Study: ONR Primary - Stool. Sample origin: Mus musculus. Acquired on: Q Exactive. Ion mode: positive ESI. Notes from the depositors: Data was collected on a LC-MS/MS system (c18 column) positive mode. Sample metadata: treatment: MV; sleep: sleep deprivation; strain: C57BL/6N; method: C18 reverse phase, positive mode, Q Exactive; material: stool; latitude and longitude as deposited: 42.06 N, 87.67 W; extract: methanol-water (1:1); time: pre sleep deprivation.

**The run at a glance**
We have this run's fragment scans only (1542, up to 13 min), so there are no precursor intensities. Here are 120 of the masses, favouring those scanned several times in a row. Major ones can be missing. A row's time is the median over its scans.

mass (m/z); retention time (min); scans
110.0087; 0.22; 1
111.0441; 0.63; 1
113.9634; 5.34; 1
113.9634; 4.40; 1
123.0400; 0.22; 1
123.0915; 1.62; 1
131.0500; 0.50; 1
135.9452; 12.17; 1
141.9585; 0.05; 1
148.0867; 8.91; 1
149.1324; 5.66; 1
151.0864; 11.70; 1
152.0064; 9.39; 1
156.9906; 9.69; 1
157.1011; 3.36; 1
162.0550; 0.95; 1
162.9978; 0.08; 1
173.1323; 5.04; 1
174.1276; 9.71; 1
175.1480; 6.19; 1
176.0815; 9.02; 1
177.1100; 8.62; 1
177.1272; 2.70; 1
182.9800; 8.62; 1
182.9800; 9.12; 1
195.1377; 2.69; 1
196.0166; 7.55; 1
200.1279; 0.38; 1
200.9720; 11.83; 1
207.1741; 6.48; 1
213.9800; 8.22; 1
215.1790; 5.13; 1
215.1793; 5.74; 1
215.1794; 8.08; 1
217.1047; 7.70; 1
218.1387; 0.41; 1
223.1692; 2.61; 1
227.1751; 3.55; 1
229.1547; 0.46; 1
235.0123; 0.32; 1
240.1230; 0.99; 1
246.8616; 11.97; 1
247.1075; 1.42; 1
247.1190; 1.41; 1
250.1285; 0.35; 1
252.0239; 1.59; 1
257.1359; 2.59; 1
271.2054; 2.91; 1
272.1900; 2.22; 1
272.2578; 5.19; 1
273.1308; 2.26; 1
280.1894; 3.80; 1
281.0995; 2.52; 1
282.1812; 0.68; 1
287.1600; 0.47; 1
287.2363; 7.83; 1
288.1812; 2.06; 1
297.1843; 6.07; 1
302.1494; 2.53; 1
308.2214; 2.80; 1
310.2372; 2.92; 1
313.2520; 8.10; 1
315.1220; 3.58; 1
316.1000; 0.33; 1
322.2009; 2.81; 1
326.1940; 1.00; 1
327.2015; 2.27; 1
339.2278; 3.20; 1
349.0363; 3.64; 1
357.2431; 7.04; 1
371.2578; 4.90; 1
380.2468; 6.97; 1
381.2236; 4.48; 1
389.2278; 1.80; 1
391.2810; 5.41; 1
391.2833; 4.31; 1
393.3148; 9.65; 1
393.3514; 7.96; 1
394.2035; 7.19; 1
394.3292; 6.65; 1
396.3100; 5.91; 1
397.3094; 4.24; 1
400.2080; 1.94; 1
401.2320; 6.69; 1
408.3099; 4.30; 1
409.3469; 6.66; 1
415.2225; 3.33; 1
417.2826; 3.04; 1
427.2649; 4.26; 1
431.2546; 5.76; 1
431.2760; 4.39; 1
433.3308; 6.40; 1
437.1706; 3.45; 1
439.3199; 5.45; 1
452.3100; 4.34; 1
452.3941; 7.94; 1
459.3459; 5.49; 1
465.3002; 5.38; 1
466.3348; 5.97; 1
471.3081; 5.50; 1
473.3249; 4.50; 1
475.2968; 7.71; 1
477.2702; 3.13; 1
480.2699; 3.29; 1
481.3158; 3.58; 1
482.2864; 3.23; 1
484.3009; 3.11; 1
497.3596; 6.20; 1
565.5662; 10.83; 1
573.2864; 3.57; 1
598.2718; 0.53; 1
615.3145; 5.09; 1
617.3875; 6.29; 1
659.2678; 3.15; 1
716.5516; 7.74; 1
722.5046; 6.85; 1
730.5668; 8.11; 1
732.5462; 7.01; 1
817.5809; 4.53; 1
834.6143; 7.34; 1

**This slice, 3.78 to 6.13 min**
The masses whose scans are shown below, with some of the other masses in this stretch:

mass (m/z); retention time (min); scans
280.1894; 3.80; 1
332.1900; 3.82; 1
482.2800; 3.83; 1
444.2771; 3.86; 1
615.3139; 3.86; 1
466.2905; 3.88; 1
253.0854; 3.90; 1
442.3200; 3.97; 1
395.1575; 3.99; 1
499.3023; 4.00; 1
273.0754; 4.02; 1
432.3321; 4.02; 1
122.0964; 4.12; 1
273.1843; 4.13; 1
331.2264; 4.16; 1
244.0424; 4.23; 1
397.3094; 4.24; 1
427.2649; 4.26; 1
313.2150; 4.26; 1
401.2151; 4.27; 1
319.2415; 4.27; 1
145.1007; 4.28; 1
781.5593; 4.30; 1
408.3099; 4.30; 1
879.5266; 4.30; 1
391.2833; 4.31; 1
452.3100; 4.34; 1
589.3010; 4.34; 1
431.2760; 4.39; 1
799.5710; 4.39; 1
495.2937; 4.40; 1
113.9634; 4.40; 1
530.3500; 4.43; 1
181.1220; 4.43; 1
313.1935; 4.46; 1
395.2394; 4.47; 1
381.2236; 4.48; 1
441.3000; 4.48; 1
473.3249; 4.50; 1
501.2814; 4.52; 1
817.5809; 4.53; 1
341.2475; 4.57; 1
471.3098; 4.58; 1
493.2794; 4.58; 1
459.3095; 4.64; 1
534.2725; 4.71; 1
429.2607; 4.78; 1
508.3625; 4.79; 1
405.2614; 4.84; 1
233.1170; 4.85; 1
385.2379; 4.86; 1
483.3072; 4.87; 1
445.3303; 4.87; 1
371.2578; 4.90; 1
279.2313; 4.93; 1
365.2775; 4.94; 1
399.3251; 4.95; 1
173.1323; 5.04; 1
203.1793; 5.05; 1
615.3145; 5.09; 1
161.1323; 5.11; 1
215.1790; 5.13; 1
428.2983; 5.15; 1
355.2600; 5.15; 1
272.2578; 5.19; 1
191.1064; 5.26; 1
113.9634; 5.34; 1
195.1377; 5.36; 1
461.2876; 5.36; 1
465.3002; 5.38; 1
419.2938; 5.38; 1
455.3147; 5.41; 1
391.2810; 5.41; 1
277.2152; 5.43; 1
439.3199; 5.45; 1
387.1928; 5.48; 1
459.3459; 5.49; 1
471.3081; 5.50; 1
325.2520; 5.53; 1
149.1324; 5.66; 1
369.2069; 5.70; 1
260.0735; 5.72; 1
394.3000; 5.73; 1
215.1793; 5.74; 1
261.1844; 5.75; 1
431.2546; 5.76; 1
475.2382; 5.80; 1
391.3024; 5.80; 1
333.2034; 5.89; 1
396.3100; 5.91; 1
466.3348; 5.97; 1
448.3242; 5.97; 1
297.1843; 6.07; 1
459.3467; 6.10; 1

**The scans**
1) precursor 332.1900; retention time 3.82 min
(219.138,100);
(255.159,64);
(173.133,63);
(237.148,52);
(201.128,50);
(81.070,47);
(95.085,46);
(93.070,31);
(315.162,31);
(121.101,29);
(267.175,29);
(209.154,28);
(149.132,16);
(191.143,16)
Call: The ion is C16H30NO4S+.
Peak formulas, by exact mass: m/z 81.070 C6H9+; m/z 93.070 C7H9+; m/z 95.085 C7H11+; m/z 121.101 C9H13+; m/z 149.132 C11H17+; m/z 173.133 C13H17+; m/z 191.143 C13H19O+; m/z 201.128 C14H17O+; m/z 209.154 C13H21O2+; m/z 219.138 C14H19O2+; m/z 237.148 C14H21O3+; m/z 255.159 C14H23O4+ loss of C2H7NS; m/z 315.162 C16H27O4S+ loss of NH3

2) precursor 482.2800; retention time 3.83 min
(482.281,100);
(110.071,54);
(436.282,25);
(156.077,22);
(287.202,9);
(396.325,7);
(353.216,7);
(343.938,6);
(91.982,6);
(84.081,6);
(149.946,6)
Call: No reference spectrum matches. No confident formula. Low-mass fragments fit 110.071 C5H8N3+, 84.081 C5H10N+. Commonly read as 110.071 (histidine immonium), though other structures fit.

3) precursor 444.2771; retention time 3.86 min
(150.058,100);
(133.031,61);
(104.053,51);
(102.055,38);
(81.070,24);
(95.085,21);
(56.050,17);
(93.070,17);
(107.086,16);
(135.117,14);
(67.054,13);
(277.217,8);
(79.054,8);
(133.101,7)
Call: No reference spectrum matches. Tentative formulas, best first: C23H42NO5S+ 0.89. Assuming C23H42NO5S+: assigned ions: 277.217 C18H29O2+, 150.058 C5H12NO2S+, 135.117 C10H15+, 133.101 C10H13+, 133.031 C5H9O2S+, 107.086 C8H11+, 104.053 C4H10NS+, 102.055 C4H8NO2+, 95.085 C7H11+, 93.070 C7H9+, 81.070 C6H9+, 79.054 C6H7+, 67.054 C5H7+, 56.050 C3H6N+.

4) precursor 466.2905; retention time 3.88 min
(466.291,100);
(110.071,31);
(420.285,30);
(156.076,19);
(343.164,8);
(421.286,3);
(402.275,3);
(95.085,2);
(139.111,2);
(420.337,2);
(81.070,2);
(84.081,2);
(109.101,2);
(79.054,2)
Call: Ion formula probably C24H40N3O6+.
Peak formulas, by exact mass: m/z 79.054 C6H7+; m/z 81.070 C6H9+; m/z 84.081 C5H10N+; m/z 95.085 C7H11+; m/z 109.101 C8H13+; m/z 110.071 C5H8N3+; m/z 139.111 C9H15O+; m/z 156.076 C6H10N3O2+; m/z 402.275 C23H36N3O3+ loss of CH2O2 + H2O; m/z 420.285 C23H38N3O4+ loss of CH2O2; m/z 466.291 C24H40N3O6+ (precursor)

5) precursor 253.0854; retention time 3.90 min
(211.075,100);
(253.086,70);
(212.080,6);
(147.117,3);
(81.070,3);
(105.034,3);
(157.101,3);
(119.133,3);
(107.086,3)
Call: The ion is C16H13O3+.
Peak formulas, by exact mass: m/z 211.075 C14H11O2+ loss of C2H2O; m/z 253.086 C16H13O3+ (precursor)

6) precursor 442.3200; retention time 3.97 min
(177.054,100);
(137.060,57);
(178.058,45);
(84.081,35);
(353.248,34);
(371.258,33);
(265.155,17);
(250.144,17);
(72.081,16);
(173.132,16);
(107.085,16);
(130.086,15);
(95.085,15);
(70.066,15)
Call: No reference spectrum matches. No confident formula. Low-mass fragments fit 173.132 C13H17+, 130.086 C6H12NO2+, 107.085 C8H11+, 95.085 C7H11+, 84.081 C5H10N+, 72.081 C4H10N+, 70.066 C4H8N+. Commonly read as 84.081 (lysine or pipecolate immonium), though other structures fit.

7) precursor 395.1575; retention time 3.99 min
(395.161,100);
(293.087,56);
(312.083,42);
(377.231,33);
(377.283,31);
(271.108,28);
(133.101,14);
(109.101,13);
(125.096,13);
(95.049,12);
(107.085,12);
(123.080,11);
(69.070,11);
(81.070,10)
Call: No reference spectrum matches. No confident formula. Low-mass fragments fit 133.101 C10H13+, 123.080 C8H11O+, 109.101 C8H13+, 107.085 C8H11+, 95.049 C6H7O+, 81.070 C6H9+, 69.070 C5H9+.

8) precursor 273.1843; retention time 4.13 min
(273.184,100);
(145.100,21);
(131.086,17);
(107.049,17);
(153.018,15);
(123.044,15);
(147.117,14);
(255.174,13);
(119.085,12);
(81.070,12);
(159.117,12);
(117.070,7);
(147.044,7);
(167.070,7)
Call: The ion is C18H25O2+.
Peak formulas, by exact mass: m/z 81.070 C6H9+; m/z 107.049 C7H7O+; m/z 117.070 C9H9+; m/z 119.085 C9H11+; m/z 123.044 C7H7O2+; m/z 131.086 C10H11+; m/z 145.100 C11H13+; m/z 147.044 C9H7O2+; m/z 147.117 C11H15+; m/z 159.117 C12H15+; m/z 255.174 C18H23O+ loss of H2O; m/z 273.184 C18H25O2+ (precursor)

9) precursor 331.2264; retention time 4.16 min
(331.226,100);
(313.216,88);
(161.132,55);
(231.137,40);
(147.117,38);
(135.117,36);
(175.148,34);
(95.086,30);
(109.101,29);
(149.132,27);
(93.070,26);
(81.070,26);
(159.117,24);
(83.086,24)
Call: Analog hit: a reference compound | CC(CC(=O)O)C1CCC2C3CC(O)C4CC(O)CCC4(C)C3CCC12C | [M+H-H2O]+ | delta -30.0470 | -C2H6. Ion formula C21H31O3+. The formula is firmer than the structure.
Peak formulas, by exact mass: m/z 95.086 C7H11+; m/z 109.101 C8H13+; m/z 135.117 C10H15+; m/z 147.117 C11H15+; m/z 149.132 C11H17+; m/z 159.117 C12H15+; m/z 161.132 C12H17+; m/z 175.148 C13H19+; m/z 231.137 C15H19O2+; m/z 313.216 C21H29O2+ loss of H2O; m/z 331.226 C21H31O3+ (precursor)

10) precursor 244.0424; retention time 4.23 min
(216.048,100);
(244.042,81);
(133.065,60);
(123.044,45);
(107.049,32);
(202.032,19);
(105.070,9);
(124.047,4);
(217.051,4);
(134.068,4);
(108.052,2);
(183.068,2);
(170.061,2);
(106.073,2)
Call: Ion formula probably C13H10NO2S+.
Peak formulas, by exact mass: m/z 107.049 C7H7O+; m/z 123.044 C7H7O2+; m/z 202.032 C11H8NOS+ loss of C2H2O; m/z 216.048 C12H10NOS+ loss of CO; m/z 244.042 C13H10NO2S+ (precursor)

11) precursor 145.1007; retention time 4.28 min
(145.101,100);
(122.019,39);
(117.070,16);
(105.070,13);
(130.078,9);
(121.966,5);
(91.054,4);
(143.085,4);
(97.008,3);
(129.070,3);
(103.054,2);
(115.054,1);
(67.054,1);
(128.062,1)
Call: The ion is C11H13+.

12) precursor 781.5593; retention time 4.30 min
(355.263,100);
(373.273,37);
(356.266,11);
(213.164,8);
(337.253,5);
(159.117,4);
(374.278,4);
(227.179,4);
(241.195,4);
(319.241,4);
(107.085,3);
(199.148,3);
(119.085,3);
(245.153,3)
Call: The ion is C48H77O8+. Likely class: Steroids and steroid derivatives.
Peak formulas, by exact mass: m/z 159.117 C12H15+; m/z 213.164 C16H21+; m/z 227.179 C17H23+; m/z 337.253 C24H33O+; m/z 355.263 C24H35O2+; m/z 373.273 C24H37O3+

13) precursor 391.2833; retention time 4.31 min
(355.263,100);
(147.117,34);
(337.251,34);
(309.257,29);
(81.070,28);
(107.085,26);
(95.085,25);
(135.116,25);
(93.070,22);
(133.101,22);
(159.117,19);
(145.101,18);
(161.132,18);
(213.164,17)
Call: C24H40O5, seen as [M+H-H2O]+. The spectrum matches cholic acid, CC(CCC(=O)O)C1CCC2C3C(O)CC4CC(O)CCC4(C)C3CC(O)C12C (MSI level 2). Compound class: Steroids and steroid derivatives.
Peak formulas, by exact mass: m/z 81.070 C6H9+; m/z 93.070 C7H9+; m/z 95.085 C7H11+; m/z 107.085 C8H11+; m/z 133.101 C10H13+; m/z 135.116 C10H15+; m/z 145.101 C11H13+; m/z 147.117 C11H15+; m/z 159.117 C12H15+; m/z 161.132 C12H17+; m/z 213.164 C16H21+; m/z 309.257 C23H33+; m/z 337.251 C24H33O+ loss of 3 H2O; m/z 355.263 C24H35O2+ loss of 2 H2O

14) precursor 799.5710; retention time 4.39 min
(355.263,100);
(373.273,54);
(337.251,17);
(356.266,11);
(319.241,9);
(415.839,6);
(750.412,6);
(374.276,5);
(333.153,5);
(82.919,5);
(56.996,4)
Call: Ion formula probably C48H79O9+. Another ion of the same compound would help confirm this.
Peak formulas, by exact mass: m/z 319.241 C24H31+; m/z 355.263 C24H35O2+; m/z 373.273 C24H37O3+

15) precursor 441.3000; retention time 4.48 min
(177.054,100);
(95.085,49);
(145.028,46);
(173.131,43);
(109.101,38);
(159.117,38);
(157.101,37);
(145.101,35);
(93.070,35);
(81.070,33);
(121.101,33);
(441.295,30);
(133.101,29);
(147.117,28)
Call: The ion is best explained as C28H41O4+.
Peak formulas, by exact mass: m/z 81.070 C6H9+; m/z 93.070 C7H9+; m/z 95.085 C7H11+; m/z 109.101 C8H13+; m/z 121.101 C9H13+; m/z 133.101 C10H13+; m/z 145.028 C9H5O2+; m/z 145.101 C11H13+; m/z 147.117 C11H15+; m/z 157.101 C12H13+; m/z 159.117 C12H15+; m/z 173.131 C13H17+; m/z 177.054 C10H9O3+; m/z 441.295 C28H41O4+ (precursor)

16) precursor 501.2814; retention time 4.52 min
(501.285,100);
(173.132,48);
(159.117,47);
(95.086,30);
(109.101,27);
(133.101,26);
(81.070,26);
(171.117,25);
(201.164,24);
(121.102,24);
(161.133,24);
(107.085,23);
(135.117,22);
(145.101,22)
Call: Likely formula C27H42O7 ([M+Na]+, ion C27H42NaO7+). Another ion of the same compound would help confirm this.
Peak formulas, by exact mass: m/z 81.070 C6H9+; m/z 95.086 C7H11+; m/z 107.085 C8H11+; m/z 109.101 C8H13+; m/z 121.102 C9H13+; m/z 133.101 C10H13+; m/z 135.117 C10H15+; m/z 145.101 C11H13+; m/z 159.117 C12H15+; m/z 161.133 C12H17+; m/z 171.117 C13H15+; m/z 173.132 C13H17+; m/z 201.164 C15H21+; m/z 501.285 C27H42NaO7+ (precursor)

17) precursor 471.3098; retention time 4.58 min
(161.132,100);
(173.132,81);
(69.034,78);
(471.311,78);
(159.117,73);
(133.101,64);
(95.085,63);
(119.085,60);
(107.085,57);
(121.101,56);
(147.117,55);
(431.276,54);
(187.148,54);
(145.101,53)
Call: The ion is C29H43O5+.
Peak formulas, by exact mass: m/z 69.034 C4H5O+; m/z 95.085 C7H11+; m/z 107.085 C8H11+; m/z 119.085 C9H11+; m/z 121.101 C9H13+; m/z 133.101 C10H13+; m/z 145.101 C11H13+; m/z 147.117 C11H15+; m/z 159.117 C12H15+; m/z 161.132 C12H17+; m/z 173.132 C13H17+; m/z 187.148 C14H19+; m/z 471.311 C29H43O5+ (precursor)

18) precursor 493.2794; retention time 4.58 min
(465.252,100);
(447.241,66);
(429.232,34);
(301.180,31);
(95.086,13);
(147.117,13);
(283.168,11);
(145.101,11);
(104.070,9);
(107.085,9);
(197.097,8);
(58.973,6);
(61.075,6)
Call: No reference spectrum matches. No confident formula. Low-mass fragments fit 147.117 C11H15+, 145.101 C11H13+, 107.085 C8H11+, 104.070 C4H10NO2+, 95.086 C7H11+.

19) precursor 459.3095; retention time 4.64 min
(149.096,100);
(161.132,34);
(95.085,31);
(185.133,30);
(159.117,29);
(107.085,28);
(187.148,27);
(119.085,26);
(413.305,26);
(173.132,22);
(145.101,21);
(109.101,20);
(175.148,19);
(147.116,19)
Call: The ion is C28H43O5+.
Peak formulas, by exact mass: m/z 95.085 C7H11+; m/z 107.085 C8H11+; m/z 109.101 C8H13+; m/z 119.085 C9H11+; m/z 145.101 C11H13+; m/z 147.116 C11H15+; m/z 149.096 C10H13O+; m/z 159.117 C12H15+; m/z 161.132 C12H17+; m/z 173.132 C13H17+; m/z 175.148 C13H19+; m/z 185.133 C14H17+; m/z 187.148 C14H19+; m/z 413.305 C27H41O3+ loss of CH2O2

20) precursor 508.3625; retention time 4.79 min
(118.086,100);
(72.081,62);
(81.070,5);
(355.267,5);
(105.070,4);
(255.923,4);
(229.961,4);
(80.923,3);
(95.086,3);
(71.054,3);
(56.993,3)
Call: Likely formula C29H49NO6 ([M+H]+, ion C29H50NO6+). Likely class: Steroids and steroid derivatives.
Peak formulas, by exact mass: m/z 72.081 C4H10N+; m/z 81.070 C6H9+; m/z 118.086 C5H12NO2+
Structure candidates for C29H49NO6 [M+H]+, most likely first: CC(C)C(NC1CCC2(C)C(C1)CC(O)C1C2CC(O)C2(C)C(C(C)CCC(=O)O)CCC12)C(=O)O (in silico) (14%); something else (86%)

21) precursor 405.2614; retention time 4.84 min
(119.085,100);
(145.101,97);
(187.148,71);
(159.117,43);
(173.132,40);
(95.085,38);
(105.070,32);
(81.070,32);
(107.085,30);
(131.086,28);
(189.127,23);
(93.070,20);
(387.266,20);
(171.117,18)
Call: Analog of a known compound (CC1C2=CC(=O)OC2(O)CC2C1C(O)CC1C(C)(CO)CCCC21C); mass difference +54.0470, +C4H6. That gives C24H36O5 ([M+H]+). The link is tentative.
Peak formulas, by exact mass: m/z 81.070 C6H9+; m/z 93.070 C7H9+; m/z 95.085 C7H11+; m/z 105.070 C8H9+; m/z 107.085 C8H11+; m/z 119.085 C9H11+; m/z 131.086 C10H11+; m/z 145.101 C11H13+; m/z 159.117 C12H15+; m/z 171.117 C13H15+; m/z 173.132 C13H17+; m/z 187.148 C14H19+; m/z 189.127 C13H17O+

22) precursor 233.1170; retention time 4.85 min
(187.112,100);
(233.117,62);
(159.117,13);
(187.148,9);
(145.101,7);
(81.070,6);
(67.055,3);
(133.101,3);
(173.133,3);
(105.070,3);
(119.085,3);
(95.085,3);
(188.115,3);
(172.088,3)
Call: Likely formula C14H16O3 ([M+H]+, ion C14H17O3+).
Peak formulas, by exact mass: m/z 81.070 C6H9+; m/z 145.101 C11H13+ loss of C3H4O3; m/z 159.117 C12H15+ loss of C2H2O3; m/z 187.112 C13H15O+ loss of CH2O2; m/z 233.117 C14H17O3+ (precursor)

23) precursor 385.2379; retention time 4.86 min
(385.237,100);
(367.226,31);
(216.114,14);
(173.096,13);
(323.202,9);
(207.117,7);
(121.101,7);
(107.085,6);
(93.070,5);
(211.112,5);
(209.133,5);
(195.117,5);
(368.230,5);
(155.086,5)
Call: The ion is C24H33O4+.
Peak formulas, by exact mass: m/z 93.070 C7H9+; m/z 107.085 C8H11+; m/z 121.101 C9H13+; m/z 155.086 C12H11+; m/z 173.096 C12H13O+; m/z 195.117 C15H15+; m/z 207.117 C16H15+; m/z 209.133 C16H17+; m/z 211.112 C15H15O+; m/z 216.114 C14H16O2+•; m/z 367.226 C24H31O3+ loss of H2O; m/z 385.237 C24H33O4+ (precursor)

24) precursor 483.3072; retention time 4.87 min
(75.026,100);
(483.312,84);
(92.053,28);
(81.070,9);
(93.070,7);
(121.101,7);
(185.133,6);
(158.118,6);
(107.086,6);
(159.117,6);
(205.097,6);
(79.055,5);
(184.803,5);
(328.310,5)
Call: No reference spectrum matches. No confident formula. Low-mass fragments fit 159.117 C12H15+, 158.118 C8H16NO2+, 121.101 C9H13+, 107.086 C8H11+, 93.070 C7H9+, 81.070 C6H9+, 79.055 C6H7+.

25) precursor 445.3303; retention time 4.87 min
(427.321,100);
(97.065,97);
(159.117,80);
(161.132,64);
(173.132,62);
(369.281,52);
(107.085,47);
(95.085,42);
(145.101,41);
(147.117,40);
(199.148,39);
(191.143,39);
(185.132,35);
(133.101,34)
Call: Likely formula C28H44O4 ([M+H]+, ion C28H45O4+).
Peak formulas, by exact mass: m/z 95.085 C7H11+; m/z 97.065 C6H9O+; m/z 107.085 C8H11+; m/z 133.101 C10H13+; m/z 145.101 C11H13+; m/z 147.117 C11H15+; m/z 159.117 C12H15+; m/z 161.132 C12H17+; m/z 173.132 C13H17+; m/z 185.132 C14H17+; m/z 191.143 C13H19O+; m/z 199.148 C15H19+; m/z 427.321 C28H43O3+ loss of H2O

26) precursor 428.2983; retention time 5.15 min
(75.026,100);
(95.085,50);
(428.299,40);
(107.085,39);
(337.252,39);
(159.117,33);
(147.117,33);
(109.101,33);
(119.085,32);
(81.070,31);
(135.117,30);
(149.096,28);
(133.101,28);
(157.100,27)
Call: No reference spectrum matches. Tentative formulas, best first: C27H42NOS+ 0.81. Top candidate: [M+H]+ of C27H41NOS. Assuming C27H42NOS+: fragment formulas: 337.252 C24H33O+, 159.117 C12H15+, 157.100 C12H13+, 149.096 C10H13O+, 147.117 C11H15+, 135.117 C10H15+, 133.101 C10H13+, 119.085 C9H11+, 109.101 C8H13+, 107.085 C8H11+, 95.085 C7H11+, 81.070 C6H9+, 75.026 C3H7S+.

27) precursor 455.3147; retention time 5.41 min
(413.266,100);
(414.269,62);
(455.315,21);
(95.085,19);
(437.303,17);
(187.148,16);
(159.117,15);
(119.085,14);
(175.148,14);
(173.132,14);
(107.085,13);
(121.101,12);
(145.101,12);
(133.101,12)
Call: The ion is C29H43O4+. This scan alone may not settle the call.
Peak formulas, by exact mass: m/z 95.085 C7H11+; m/z 107.085 C8H11+; m/z 119.085 C9H11+; m/z 121.101 C9H13+; m/z 133.101 C10H13+; m/z 145.101 C11H13+; m/z 159.117 C12H15+; m/z 173.132 C13H17+; m/z 175.148 C13H19+; m/z 187.148 C14H19+; m/z 437.303 C29H41O3+ loss of H2O; m/z 455.315 C29H43O4+ (precursor)

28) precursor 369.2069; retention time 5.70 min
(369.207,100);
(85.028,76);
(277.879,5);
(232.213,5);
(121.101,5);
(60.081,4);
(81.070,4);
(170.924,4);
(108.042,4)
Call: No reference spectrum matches. Tentative formulas, best first: C23H29O4+ 0.27. Low-mass fragments fit 121.101 C9H13+, 85.028 C4H5O2+, 81.070 C6H9+, 60.081 C3H10N+. Commonly read as 85.028 (the acylcarnitine marker), though other structures fit.

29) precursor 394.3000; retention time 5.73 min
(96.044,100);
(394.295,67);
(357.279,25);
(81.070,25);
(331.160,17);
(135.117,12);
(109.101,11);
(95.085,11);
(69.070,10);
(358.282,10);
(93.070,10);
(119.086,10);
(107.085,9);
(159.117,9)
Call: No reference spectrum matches. No confident formula. Low-mass fragments fit 159.117 C12H15+, 135.117 C10H15+, 119.086 C9H11+, 109.101 C8H13+, 107.085 C8H11+, 96.044 C5H6NO+, 95.085 C7H11+, 93.070 C7H9+, 81.070 C6H9+, 69.070 C5H9+.

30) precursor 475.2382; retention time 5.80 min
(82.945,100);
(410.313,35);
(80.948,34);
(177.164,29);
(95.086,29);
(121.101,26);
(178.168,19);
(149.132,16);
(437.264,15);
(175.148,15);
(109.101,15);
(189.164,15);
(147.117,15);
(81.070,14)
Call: Ion formula probably C20H35N4O9+. This spectrum alone may not be enough to confirm it.

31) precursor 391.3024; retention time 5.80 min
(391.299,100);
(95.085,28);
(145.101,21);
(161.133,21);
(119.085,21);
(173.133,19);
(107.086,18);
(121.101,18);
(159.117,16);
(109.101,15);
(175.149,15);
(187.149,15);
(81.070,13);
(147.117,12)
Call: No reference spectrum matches. Tentative formulas, best first: C25H43OS+ 0.18. Low-mass fragments fit 173.133 C13H17+, 161.133 C12H17+, 159.117 C12H15+, 147.117 C11H15+, 145.101 C11H13+, 121.101 C9H13+, 119.085 C9H11+, 109.101 C8H13+, 107.086 C8H11+, 95.085 C7H11+, 81.070 C6H9+.

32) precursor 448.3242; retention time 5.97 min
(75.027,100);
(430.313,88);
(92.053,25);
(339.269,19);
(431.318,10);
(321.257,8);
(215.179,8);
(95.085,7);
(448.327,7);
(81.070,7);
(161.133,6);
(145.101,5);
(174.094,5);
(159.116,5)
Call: Ion formula probably C27H46NO2S+.
Peak formulas, by exact mass: m/z 75.027 C3H7S+; m/z 81.070 C6H9+; m/z 92.053 C3H10NS+; m/z 95.085 C7H11+; m/z 145.101 C11H13+; m/z 159.116 C12H15+; m/z 161.133 C12H17+; m/z 174.094 C8H16NOS+; m/z 215.179 C16H23+; m/z 321.257 C24H33+; m/z 339.269 C24H35O+; m/z 430.313 C27H44NOS+ loss of H2O; m/z 448.327 C27H46NO2S+ (precursor)

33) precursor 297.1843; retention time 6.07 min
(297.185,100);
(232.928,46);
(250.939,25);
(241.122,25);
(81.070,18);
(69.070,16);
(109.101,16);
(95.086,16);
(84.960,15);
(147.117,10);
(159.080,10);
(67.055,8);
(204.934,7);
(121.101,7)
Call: Ion formula probably C20H25O2+.
Peak formulas, by exact mass: m/z 67.055 C5H7+; m/z 69.070 C5H9+; m/z 81.070 C6H9+; m/z 95.086 C7H11+; m/z 109.101 C8H13+; m/z 121.101 C9H13+; m/z 147.117 C11H15+; m/z 159.080 C11H11O+; m/z 241.122 C16H17O2+ loss of C4H8; m/z 297.185 C20H25O2+ (precursor)

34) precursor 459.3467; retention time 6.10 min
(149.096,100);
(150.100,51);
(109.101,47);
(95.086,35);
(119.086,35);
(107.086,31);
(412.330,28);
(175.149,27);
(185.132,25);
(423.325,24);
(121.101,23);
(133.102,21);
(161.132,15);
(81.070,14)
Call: Likely formula C29H46O4 ([M+H]+, ion C29H47O4+). Likely class: Prenol lipids. This scan alone may not settle the call.
Peak formulas, by exact mass: m/z 81.070 C6H9+; m/z 95.086 C7H11+; m/z 107.086 C8H11+; m/z 109.101 C8H13+; m/z 119.086 C9H11+; m/z 121.101 C9H13+; m/z 133.102 C10H13+; m/z 149.096 C10H13O+; m/z 161.132 C12H17+; m/z 175.149 C13H19+; m/z 185.132 C14H17+; m/z 423.325 C29H43O2+ loss of 2 H2O

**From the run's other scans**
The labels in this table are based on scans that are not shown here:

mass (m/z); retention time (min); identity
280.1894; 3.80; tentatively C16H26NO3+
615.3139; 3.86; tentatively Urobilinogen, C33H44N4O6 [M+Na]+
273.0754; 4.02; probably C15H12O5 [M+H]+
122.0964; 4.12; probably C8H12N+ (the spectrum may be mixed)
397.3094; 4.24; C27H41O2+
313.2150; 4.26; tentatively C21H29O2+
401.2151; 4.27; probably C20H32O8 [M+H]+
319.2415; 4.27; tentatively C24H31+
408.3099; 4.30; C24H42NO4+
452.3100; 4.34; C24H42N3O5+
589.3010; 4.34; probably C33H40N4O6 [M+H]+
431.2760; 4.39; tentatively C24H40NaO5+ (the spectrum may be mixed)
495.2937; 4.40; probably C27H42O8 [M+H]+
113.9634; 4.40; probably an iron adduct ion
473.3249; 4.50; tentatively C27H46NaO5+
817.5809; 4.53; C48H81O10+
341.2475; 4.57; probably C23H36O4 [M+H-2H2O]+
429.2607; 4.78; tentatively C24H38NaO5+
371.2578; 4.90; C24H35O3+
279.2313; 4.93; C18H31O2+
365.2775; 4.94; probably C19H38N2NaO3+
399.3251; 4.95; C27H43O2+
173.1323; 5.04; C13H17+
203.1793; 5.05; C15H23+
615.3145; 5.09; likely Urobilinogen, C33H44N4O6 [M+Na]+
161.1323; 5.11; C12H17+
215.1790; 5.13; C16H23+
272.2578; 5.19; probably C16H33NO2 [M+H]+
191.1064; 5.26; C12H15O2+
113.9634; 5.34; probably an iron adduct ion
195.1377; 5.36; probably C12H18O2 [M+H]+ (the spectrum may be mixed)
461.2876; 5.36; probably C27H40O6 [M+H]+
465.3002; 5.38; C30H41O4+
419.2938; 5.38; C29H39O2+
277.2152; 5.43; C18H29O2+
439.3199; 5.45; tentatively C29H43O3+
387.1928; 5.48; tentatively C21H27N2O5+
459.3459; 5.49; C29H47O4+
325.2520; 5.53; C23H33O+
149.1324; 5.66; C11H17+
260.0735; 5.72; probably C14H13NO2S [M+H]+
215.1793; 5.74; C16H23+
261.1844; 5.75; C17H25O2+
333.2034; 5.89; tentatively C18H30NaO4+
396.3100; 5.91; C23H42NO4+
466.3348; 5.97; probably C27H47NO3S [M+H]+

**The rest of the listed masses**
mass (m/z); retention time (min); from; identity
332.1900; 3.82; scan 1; C16H30NO4S+
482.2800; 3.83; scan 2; not assigned
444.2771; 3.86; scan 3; not assigned
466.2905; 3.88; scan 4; tentatively C24H40N3O6+
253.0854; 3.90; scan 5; C16H13O3+
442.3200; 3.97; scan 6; not assigned
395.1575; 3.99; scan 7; not assigned
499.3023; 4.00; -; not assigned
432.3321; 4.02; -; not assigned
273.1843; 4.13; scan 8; C18H25O2+
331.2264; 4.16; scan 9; C21H31O3+
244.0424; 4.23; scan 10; tentatively C13H10NO2S+
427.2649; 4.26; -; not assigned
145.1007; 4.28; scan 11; probably C11H13+
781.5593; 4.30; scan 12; C48H77O8+
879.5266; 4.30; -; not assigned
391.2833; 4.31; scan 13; putatively cholic acid, C24H40O5 [M+H-H2O]+
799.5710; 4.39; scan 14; tentatively C48H79O9+
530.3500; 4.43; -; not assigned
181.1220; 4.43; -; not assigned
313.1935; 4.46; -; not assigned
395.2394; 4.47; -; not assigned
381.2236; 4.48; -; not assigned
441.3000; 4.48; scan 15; C28H41O4+
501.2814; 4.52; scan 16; probably C27H42O7 [M+Na]+
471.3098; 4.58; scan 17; C29H43O5+
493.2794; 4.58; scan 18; not assigned
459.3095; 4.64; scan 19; C28H43O5+
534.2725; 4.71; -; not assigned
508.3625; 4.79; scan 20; probably C29H49NO6 [M+H]+
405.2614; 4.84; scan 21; probably C24H36O5 [M+H]+
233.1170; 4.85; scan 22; probably C14H16O3 [M+H]+
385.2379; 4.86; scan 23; C24H33O4+
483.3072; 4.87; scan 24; not assigned
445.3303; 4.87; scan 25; probably C28H44O4 [M+H]+
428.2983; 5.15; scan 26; not assigned
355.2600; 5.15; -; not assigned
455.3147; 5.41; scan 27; probably C29H43O4+
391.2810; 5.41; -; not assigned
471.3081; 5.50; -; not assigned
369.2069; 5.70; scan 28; not assigned
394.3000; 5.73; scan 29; not assigned
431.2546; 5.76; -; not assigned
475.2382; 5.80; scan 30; tentatively C20H35N4O9+
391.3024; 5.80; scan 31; not assigned
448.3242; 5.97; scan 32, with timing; probably [M+H-H2O]+ of the molecule that gives 466.3348 (C27H47NO3S)
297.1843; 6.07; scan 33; tentatively C20H25O2+
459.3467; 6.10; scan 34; probably C29H46O4 [M+H]+

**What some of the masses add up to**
- At 5.97 min, 2 masses probably come from one molecule, C27H47NO3S: 466.3348 [M+H]+ and 448.3242 [M+H-H2O]+.